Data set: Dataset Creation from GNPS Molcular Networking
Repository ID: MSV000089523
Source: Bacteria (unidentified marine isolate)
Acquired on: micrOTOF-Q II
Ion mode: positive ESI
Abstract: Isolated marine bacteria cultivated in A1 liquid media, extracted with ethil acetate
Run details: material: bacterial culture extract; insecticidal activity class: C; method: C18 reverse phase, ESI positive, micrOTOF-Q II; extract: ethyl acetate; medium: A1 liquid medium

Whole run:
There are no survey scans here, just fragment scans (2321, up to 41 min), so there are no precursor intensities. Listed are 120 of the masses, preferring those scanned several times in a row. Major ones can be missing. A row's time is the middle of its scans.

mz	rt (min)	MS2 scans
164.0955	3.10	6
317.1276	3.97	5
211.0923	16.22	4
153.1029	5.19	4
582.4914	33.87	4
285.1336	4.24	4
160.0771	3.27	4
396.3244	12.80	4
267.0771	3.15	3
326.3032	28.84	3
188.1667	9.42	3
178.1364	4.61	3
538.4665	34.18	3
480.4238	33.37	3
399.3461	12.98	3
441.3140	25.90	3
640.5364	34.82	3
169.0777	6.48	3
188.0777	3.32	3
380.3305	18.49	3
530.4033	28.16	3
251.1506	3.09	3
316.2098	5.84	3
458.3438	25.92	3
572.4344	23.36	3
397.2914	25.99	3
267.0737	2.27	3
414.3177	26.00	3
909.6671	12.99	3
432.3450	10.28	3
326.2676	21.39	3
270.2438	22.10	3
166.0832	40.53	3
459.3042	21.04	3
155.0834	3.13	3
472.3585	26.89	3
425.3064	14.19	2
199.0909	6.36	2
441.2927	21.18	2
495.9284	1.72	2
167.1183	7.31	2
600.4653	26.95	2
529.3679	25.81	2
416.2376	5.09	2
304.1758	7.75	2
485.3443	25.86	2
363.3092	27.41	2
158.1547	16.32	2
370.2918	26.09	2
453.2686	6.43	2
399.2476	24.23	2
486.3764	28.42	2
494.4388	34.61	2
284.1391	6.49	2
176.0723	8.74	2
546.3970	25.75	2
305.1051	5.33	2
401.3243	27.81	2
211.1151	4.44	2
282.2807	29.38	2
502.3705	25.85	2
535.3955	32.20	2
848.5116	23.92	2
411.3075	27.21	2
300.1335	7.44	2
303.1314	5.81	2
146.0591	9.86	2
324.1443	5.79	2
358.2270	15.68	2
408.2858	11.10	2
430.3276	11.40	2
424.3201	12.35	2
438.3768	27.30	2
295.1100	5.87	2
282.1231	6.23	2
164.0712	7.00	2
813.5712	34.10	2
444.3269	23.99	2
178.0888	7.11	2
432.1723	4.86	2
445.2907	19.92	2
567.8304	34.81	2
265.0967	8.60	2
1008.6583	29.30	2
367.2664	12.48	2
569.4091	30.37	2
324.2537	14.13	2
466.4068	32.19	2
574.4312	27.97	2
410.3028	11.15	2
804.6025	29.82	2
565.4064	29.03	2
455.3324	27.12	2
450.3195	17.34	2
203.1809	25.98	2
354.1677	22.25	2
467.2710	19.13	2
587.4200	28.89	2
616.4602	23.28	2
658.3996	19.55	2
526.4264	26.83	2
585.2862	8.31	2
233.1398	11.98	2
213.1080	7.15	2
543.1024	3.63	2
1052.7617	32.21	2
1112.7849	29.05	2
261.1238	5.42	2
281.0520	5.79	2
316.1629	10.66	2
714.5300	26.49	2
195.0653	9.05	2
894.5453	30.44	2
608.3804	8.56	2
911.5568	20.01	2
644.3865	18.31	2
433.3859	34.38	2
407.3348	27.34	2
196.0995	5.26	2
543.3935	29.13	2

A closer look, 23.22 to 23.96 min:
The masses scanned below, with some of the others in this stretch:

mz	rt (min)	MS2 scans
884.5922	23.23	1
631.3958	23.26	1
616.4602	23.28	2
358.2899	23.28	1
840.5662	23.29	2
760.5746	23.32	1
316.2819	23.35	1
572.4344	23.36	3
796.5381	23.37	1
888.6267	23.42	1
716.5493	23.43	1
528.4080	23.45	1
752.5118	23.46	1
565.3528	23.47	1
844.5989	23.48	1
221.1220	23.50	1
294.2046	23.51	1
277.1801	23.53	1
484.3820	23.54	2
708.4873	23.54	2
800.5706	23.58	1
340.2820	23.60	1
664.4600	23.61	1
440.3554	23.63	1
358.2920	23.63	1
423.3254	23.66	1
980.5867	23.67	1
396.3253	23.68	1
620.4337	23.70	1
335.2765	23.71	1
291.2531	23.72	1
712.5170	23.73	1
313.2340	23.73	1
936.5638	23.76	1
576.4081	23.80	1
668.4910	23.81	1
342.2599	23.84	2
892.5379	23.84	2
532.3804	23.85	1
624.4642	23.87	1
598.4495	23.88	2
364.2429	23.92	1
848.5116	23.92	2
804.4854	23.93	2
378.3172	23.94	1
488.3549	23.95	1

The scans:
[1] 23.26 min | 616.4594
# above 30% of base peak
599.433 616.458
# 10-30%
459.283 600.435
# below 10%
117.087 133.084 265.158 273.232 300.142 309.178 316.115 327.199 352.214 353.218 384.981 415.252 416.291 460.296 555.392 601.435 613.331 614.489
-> Ion formula C30H66NO11+; adduct and structure open. Estimated probability 0.95. Likely class: Organooxygen compounds. A better scan would help confirm this.
Peak formulas, by exact mass: m/z 133.084 C6H13O3+; m/z 300.142 C14H22NO6+; m/z 327.199 C14H31O8+; m/z 415.252 C18H39O10+; m/z 459.283 C20H43O11+; m/z 599.433 C30H63O11+ loss of NH3; m/z 616.458 precursor

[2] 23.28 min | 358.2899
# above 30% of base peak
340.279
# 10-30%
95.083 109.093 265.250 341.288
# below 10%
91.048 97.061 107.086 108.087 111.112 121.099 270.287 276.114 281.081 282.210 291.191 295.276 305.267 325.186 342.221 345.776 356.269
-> Losses from the precursor: H2O to 340.279. Small ions: 107.086 C8H11+. No formula scored well. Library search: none.

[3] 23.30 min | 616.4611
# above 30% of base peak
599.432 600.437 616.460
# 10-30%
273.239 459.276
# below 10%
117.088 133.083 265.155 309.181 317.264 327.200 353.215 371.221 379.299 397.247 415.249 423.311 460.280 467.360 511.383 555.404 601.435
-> [M+NH4]+ of C30H62O11; a weak lead is CCCCCCCCCCOCCOCCOCCOCCOCCOCCOCCOCCOCCOCCO or something close to it. Estimated probability 0.51. Likely class: Organooxygen compounds.
Peak formulas, by exact mass: m/z 273.239 C16H33O3+; m/z 309.181 C21H25O2+; m/z 459.276 C20H43O11+; m/z 511.383 C26H55O9+; m/z 555.404 C28H59O10+ loss of C2H7NO; m/z 599.432 C30H63O11+ loss of NH3; m/z 616.460 precursor

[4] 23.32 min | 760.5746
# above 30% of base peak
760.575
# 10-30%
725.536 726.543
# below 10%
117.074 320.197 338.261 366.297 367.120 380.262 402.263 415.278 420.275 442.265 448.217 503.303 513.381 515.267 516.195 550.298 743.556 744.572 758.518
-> Losses from the precursor: H2O + NH3 to 725.536. No formula scored well. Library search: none.

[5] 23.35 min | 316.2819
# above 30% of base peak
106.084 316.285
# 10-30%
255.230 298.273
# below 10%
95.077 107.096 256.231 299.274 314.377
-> [M+H]+ of C18H37NO3; a weak lead is N,N-bis(2-hydroxyethyl)tetradecanamide, CCCCCCCCCCCCCC(=O)N(CCO)CCO or something close to it. Estimated probability 0.68. Likely class: Fatty Acyls.
Peak formulas, by exact mass: m/z 106.084 C4H12NO2+; m/z 255.230 C16H31O2+ loss of C2H7NO; m/z 298.273 C18H36NO2+ loss of H2O; m/z 316.285 precursor

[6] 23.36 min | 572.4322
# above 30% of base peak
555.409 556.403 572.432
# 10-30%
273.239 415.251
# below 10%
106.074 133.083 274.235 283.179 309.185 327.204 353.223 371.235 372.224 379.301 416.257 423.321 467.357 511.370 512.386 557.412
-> Ion formula C28H62NO10+; adduct and structure open. Estimated probability 0.95. Likely class: Organooxygen compounds.
Peak formulas, by exact mass: m/z 133.083 C6H13O3+; m/z 273.239 C16H33O3+; m/z 415.251 C18H39O10+; m/z 467.357 C24H51O8+; m/z 555.409 C28H59O10+ loss of NH3; m/z 556.403 C27H58NO10+ loss of CH4; m/z 572.432 precursor

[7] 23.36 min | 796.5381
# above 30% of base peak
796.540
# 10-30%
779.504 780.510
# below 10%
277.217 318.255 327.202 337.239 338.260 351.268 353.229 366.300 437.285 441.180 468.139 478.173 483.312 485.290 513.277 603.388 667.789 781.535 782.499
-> Losses from the precursor: NH3 to 779.504. No formula scored well. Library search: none.

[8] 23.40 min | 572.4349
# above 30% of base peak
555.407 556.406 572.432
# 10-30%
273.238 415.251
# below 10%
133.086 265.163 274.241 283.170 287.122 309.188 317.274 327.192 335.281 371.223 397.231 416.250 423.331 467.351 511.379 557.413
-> Ion formula C28H62NO10+; adduct and structure open. Estimated probability 0.95. Likely class: Organooxygen compounds.
Peak formulas, by exact mass: m/z 133.086 C6H13O3+; m/z 265.163 C12H25O6+; m/z 273.238 C16H33O3+; m/z 309.188 C14H29O7+; m/z 415.251 C18H39O10+; m/z 416.250 C17H38NO10+; m/z 423.331 C22H47O7+; m/z 511.379 C26H55O9+ loss of C2H7NO; m/z 555.407 C28H59O10+ loss of NH3; m/z 556.406 C27H58NO10+ loss of CH4

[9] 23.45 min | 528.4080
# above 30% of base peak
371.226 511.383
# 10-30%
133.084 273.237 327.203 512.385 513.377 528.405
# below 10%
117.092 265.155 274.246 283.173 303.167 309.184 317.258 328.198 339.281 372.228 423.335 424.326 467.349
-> Ion C26H58NO9+, likely [M+NH4]+ of C26H54O9; structure open. Estimated probability 0.95. Likely class: Organooxygen compounds.
Chance of each structure for C26H54O9 [M+NH4]+: CCCCCCCCCCOCCOCCOCCOCCOCCOCCOCCOCCO (0.48); CC(C)CCCCCCCOCCOCCOCCOCCOCCOCCOCCOCCO (0.05); CCCCCC(CCC)COCCOCCOCCOCCOCCOCCOCCOCCO (0.04); not listed (0.43)
Peak formulas, by exact mass: m/z 133.084 C6H13O3+; m/z 327.203 C14H31O8+; m/z 371.226 C16H35O9+; m/z 511.383 C26H55O9+ loss of NH3; m/z 528.405 precursor

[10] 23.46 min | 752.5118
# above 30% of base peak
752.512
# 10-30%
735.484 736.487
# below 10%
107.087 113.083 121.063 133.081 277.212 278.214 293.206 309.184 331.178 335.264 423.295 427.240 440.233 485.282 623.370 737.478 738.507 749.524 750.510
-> Losses from the precursor: NH3 to 735.484. Small ions: 107.087 C8H11+. No formula scored well. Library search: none.

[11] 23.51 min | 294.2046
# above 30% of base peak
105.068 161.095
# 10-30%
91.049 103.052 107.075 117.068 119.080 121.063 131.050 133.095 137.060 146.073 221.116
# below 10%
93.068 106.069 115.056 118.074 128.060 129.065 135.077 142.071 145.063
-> Ion formula C17H28NO3+; adduct and structure open. Estimated probability 0.99.
Peak formulas, by exact mass: m/z 93.068 C7H9+; m/z 103.052 C8H7+; m/z 105.068 C8H9+; m/z 117.068 C9H9+; m/z 121.063 C8H9O+; m/z 131.050 C9H7O+; m/z 137.060 C8H9O2+; m/z 145.063 C10H9O+; m/z 161.095 C11H13O+; m/z 221.116 C13H17O3+ loss of C4H11N

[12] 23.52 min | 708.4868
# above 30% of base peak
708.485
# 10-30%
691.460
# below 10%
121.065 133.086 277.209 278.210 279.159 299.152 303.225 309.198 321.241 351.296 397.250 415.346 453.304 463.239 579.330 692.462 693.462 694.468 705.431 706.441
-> Best ion formula, uncertain: C36H70NO12+. Estimated probability 0.67.
Peak formulas, by exact mass: m/z 121.065 C8H9O+; m/z 133.086 C6H13O3+; m/z 321.241 C20H33O3+; m/z 579.330 C28H51O12+; m/z 691.460 C36H67O12+ loss of NH3; m/z 708.485 precursor

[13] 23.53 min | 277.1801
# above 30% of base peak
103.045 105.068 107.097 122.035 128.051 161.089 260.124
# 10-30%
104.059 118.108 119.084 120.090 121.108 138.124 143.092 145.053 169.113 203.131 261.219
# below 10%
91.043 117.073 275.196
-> Ion formula C17H25O3+; adduct and structure open. Another ion of the same compound would help confirm this. Much of the strong signal is not assigned to this ion.

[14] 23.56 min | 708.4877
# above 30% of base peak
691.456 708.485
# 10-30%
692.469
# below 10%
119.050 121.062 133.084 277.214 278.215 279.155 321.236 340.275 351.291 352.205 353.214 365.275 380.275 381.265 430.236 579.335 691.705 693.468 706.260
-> Best ion formula, uncertain: C36H70NO12+. Estimated probability 0.67.
Chance of each structure for C36H66O12 [M+NH4]+: Octoxynol-11, CC(C)(C)CC(C)(C)c1ccc(OCCOCCOCCOCCOCCOCCOCCOCCOCCOCCOCCO)cc1 (0.27); CCCCCCCCc1ccc(OCCOCCOCCOCCOCCOCCOCCOCCOCCOCCOCCO)cc1 (0.25); not listed (0.48)
Peak formulas, by exact mass: m/z 119.050 C8H7O+; m/z 133.084 C6H13O3+; m/z 277.214 C18H29O2+; m/z 279.155 C16H23O4+; m/z 352.205 C26H26N+; m/z 380.275 C22H38NO4+; m/z 579.335 C28H51O12+; m/z 691.456 C36H67O12+ loss of NH3; m/z 708.485 precursor

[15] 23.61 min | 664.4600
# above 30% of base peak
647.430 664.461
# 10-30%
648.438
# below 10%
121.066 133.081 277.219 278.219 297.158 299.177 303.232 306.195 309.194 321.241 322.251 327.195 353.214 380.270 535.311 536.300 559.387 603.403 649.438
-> Ion C34H66NO11+, likely [M+NH4]+ of C34H62O11; structure open. Estimated probability 0.95.
Chance of each structure for C34H62O11 [M+NH4]+: Oxtoxynol-10, CC(C)(C)CC(C)(C)c1ccc(OCCOCCOCCOCCOCCOCCOCCOCCOCCOCCO)cc1 (0.48); CCCCCC(C)(C)c1ccc(OCCOCCOCCOCCOCCOCCOCCOCCOCCOCCO)cc1 (0.07); CCCCCCCCc1ccc(OCCOCCOCCOCCOCCOCCOCCOCCOCCOCCO)cc1 (0.04); CCCCCCCCc1ccccc1OCCOCCOCCOCCOCCOCCOCCOCCOCCOCCO (0.04); not listed (0.37)
Peak formulas, by exact mass: m/z 121.066 C8H9O+; m/z 321.241 C20H33O3+; m/z 535.311 C26H47O11+; m/z 536.300 C25H46NO11+; m/z 647.430 C34H63O11+ loss of NH3; m/z 664.461 precursor

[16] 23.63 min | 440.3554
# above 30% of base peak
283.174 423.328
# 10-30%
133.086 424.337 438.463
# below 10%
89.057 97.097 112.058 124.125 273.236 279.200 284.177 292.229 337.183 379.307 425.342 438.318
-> [M+NH4]+ of C22H46O7; a weak lead is CCCCCCCCCCOCCOCCOCCOCCOCCOCCO or something close to it. Estimated probability 0.58. Likely class: Organooxygen compounds.
Peak formulas, by exact mass: m/z 89.057 C4H9O2+; m/z 133.086 C6H13O3+; m/z 283.174 C12H27O7+; m/z 379.307 C20H43O6+ loss of C2H7NO; m/z 423.328 C22H47O7+ loss of NH3

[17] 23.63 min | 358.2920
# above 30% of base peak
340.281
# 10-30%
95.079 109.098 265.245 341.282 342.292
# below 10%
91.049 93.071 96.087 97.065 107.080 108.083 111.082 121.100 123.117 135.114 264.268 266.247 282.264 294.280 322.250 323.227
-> Best ion formula, uncertain: C20H40NO4+. Estimated probability 0.66.
Peak formulas, by exact mass: m/z 111.082 C7H11O+; m/z 121.100 C9H13+; m/z 294.280 C19H36NO+ loss of CH2O2 + H2O; m/z 340.281 C20H38NO3+ loss of H2O

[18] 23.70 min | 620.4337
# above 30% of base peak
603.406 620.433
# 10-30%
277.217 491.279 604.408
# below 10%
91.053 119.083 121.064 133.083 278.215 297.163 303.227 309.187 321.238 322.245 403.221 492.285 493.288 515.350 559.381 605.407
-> Best ion formula, uncertain: C32H62NO10+. Estimated probability 0.89.
Peak formulas, by exact mass: m/z 121.064 C8H9O+; m/z 277.217 C18H29O2+; m/z 321.238 C20H33O3+; m/z 491.279 C24H43O10+; m/z 559.381 C30H55O9+ loss of C2H7NO; m/z 603.406 C32H59O10+ loss of NH3; m/z 620.433 precursor

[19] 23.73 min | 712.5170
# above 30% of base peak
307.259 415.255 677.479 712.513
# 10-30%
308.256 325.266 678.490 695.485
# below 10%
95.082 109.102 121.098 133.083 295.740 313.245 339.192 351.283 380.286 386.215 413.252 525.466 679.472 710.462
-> Losses from the precursor: NH3 to 695.485, H2O + NH3 to 677.479. Small ions: 109.102 C8H13+. No formula scored well. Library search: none.

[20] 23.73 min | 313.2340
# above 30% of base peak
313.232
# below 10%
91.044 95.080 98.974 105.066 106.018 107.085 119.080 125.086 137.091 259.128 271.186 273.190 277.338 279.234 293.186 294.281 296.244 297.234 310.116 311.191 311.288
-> Losses from the precursor: C3H6 to 271.186. No formula scored well. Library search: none.

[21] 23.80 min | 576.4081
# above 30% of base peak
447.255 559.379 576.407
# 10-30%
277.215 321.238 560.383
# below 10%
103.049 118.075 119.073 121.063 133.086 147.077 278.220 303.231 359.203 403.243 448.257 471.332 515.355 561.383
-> Tentatively Anapoe-X-114, CC(C)(C)CC(C)(C)c1ccc(OCCOCCOCCOCCOCCOCCOCCOCCO)cc1 (C30H54O9, [M+NH4]+). Estimated probability 0.63. Likely class: Benzene and substituted derivatives.
Chance of each structure for C30H54O9 [M+NH4]+: Anapoe-X-114, CC(C)(C)CC(C)(C)c1ccc(OCCOCCOCCOCCOCCOCCOCCOCCO)cc1 (0.63); not listed (0.37)
Peak formulas, by exact mass: m/z 121.063 C8H9O+; m/z 133.086 C6H13O3+; m/z 277.215 C18H29O2+; m/z 447.255 C22H39O9+; m/z 515.355 C28H51O8+ loss of C2H7NO; m/z 559.379 C30H55O9+ loss of NH3; m/z 576.407 precursor

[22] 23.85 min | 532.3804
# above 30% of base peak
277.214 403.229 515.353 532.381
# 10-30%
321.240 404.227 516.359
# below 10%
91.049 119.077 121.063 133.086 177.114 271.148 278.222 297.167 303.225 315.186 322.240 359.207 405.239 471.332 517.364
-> Tentatively CC(C)(C)CC(C)(C)c1ccc(OCCOCCOCCOCCOCCOCCOCCO)cc1 (C28H50O8, [M+NH4]+). Estimated probability 0.63. Likely class: Benzene and substituted derivatives.
Chance of each structure for C28H50O8 [M+NH4]+: CC(C)(C)CC(C)(C)c1ccc(OCCOCCOCCOCCOCCOCCOCCO)cc1 (0.63); CCCCCC(C)(C)c1ccc(OCCOCCOCCOCCOCCOCCOCCO)cc1 (0.03); not listed (0.34)
Peak formulas, by exact mass: m/z 121.063 C8H9O+; m/z 277.214 C18H29O2+; m/z 359.207 C18H31O7+; m/z 403.229 C20H35O8+; m/z 404.227 C19H34NO8+; m/z 515.353 C28H51O8+ loss of NH3; m/z 532.381 precursor

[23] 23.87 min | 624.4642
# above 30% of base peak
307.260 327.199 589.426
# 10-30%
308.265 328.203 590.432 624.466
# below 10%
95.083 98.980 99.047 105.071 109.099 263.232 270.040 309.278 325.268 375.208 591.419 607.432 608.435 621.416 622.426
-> Best ion formula, uncertain: C32H66NO10+. Estimated probability 0.50.
Chance of each structure for C32H62O10 [M+NH4]+: CCCCCCC(O)CC=CCCCCCCCC(=O)OCCOCCOCCOCCOCCOCCOCCO (in silico) (0.13); not listed (0.87)
Peak formulas, by exact mass: m/z 307.260 C20H35O2+; m/z 327.199 C14H31O8+; m/z 589.426 C32H61O9+ loss of H2O + NH3; m/z 624.466 precursor

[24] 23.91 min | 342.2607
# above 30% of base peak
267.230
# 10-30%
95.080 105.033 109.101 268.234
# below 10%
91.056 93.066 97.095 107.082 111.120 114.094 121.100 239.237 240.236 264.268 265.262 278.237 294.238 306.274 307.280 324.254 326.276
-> Formula candidates: C19H36NO4+ 0.62. The first would be C19H35NO4 as [M+H]+. Assuming C19H36NO4+: fragment formulas: 324.254 C19H34NO3+, 294.238 C18H32NO2+, 267.230 C17H31O2+, 264.268 C18H34N+, 239.237 C16H31O+, 109.101 C8H13+, 105.033 C7H5O+. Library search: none.

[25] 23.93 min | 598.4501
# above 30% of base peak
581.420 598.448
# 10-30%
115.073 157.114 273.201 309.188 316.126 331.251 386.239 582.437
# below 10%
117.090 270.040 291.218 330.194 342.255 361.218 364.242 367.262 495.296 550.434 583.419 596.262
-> Best ion formula, uncertain: C30H64NO10+. Another ion of the same compound would help confirm this.

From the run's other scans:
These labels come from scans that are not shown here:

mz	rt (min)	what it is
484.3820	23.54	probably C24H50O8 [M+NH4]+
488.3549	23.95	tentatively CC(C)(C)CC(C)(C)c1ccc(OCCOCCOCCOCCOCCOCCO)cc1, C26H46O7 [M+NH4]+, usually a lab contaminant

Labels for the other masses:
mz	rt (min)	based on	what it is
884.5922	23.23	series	likely an ethoxylated polymer, one of a series 44.026 Da apart in neutral mass
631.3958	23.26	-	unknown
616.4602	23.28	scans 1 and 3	tentatively CCCCCCCCCCOCCOCCOCCOCCOCCOCCOCCOCCOCCOCCO or an isomer, C30H62O11 [M+NH4]+, usually a lab contaminant
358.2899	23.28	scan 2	unknown
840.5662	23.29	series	likely an ethoxylated polymer, one of a series 44.026 Da apart in neutral mass
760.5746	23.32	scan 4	unknown
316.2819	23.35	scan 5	tentatively N,N-bis(2-hydroxyethyl)tetradecanamide or an isomer, C18H37NO3 [M+H]+, usually a lab contaminant
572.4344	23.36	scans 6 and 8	C28H62NO10+
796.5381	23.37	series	likely an ethoxylated polymer, one of a series 44.026 Da apart in neutral mass
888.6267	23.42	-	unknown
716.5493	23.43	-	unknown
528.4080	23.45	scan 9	probably C26H54O9 [M+NH4]+
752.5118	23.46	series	likely an ethoxylated polymer, one of a series 44.026 Da apart in neutral mass
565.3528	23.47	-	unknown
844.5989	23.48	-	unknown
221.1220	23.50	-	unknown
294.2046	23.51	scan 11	C17H28NO3+
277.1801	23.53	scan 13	probably C17H25O3+ (the spectrum may be mixed)
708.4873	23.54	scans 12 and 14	tentatively C36H70NO12+, in a PEG-type series, so probably a contaminant
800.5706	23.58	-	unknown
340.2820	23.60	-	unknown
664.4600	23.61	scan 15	probably C34H62O11 [M+NH4]+, in a PEG-type series, so probably a contaminant
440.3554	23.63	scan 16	tentatively CCCCCCCCCCOCCOCCOCCOCCOCCOCCO or an isomer, C22H46O7 [M+NH4]+, usually a lab contaminant
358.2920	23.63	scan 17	tentatively C20H40NO4+
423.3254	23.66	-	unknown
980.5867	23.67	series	likely an ethoxylated polymer, one of a series 44.026 Da apart in neutral mass
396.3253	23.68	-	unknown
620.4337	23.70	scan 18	tentatively C32H62NO10+, in a PEG-type series, so probably a contaminant
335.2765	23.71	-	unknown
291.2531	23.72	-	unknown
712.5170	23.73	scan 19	unknown
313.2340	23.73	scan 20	unknown
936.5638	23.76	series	likely an ethoxylated polymer, one of a series 44.026 Da apart in neutral mass
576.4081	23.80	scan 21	tentatively Anapoe-X-114, C30H54O9 [M+NH4]+, usually a lab contaminant
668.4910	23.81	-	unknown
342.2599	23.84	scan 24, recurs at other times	unknown (perhaps background, or a peak's tail)
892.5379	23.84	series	likely an ethoxylated polymer, one of a series 44.026 Da apart in neutral mass
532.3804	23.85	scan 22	tentatively CC(C)(C)CC(C)(C)c1ccc(OCCOCCOCCOCCOCCOCCOCCO)cc1, C28H50O8 [M+NH4]+, usually a lab contaminant
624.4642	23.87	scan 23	tentatively C32H66NO10+
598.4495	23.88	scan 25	tentatively C30H64NO10+
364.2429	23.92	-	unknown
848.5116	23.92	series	likely an ethoxylated polymer, one of a series 44.026 Da apart in neutral mass
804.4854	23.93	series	likely an ethoxylated polymer, one of a series 44.026 Da apart in neutral mass
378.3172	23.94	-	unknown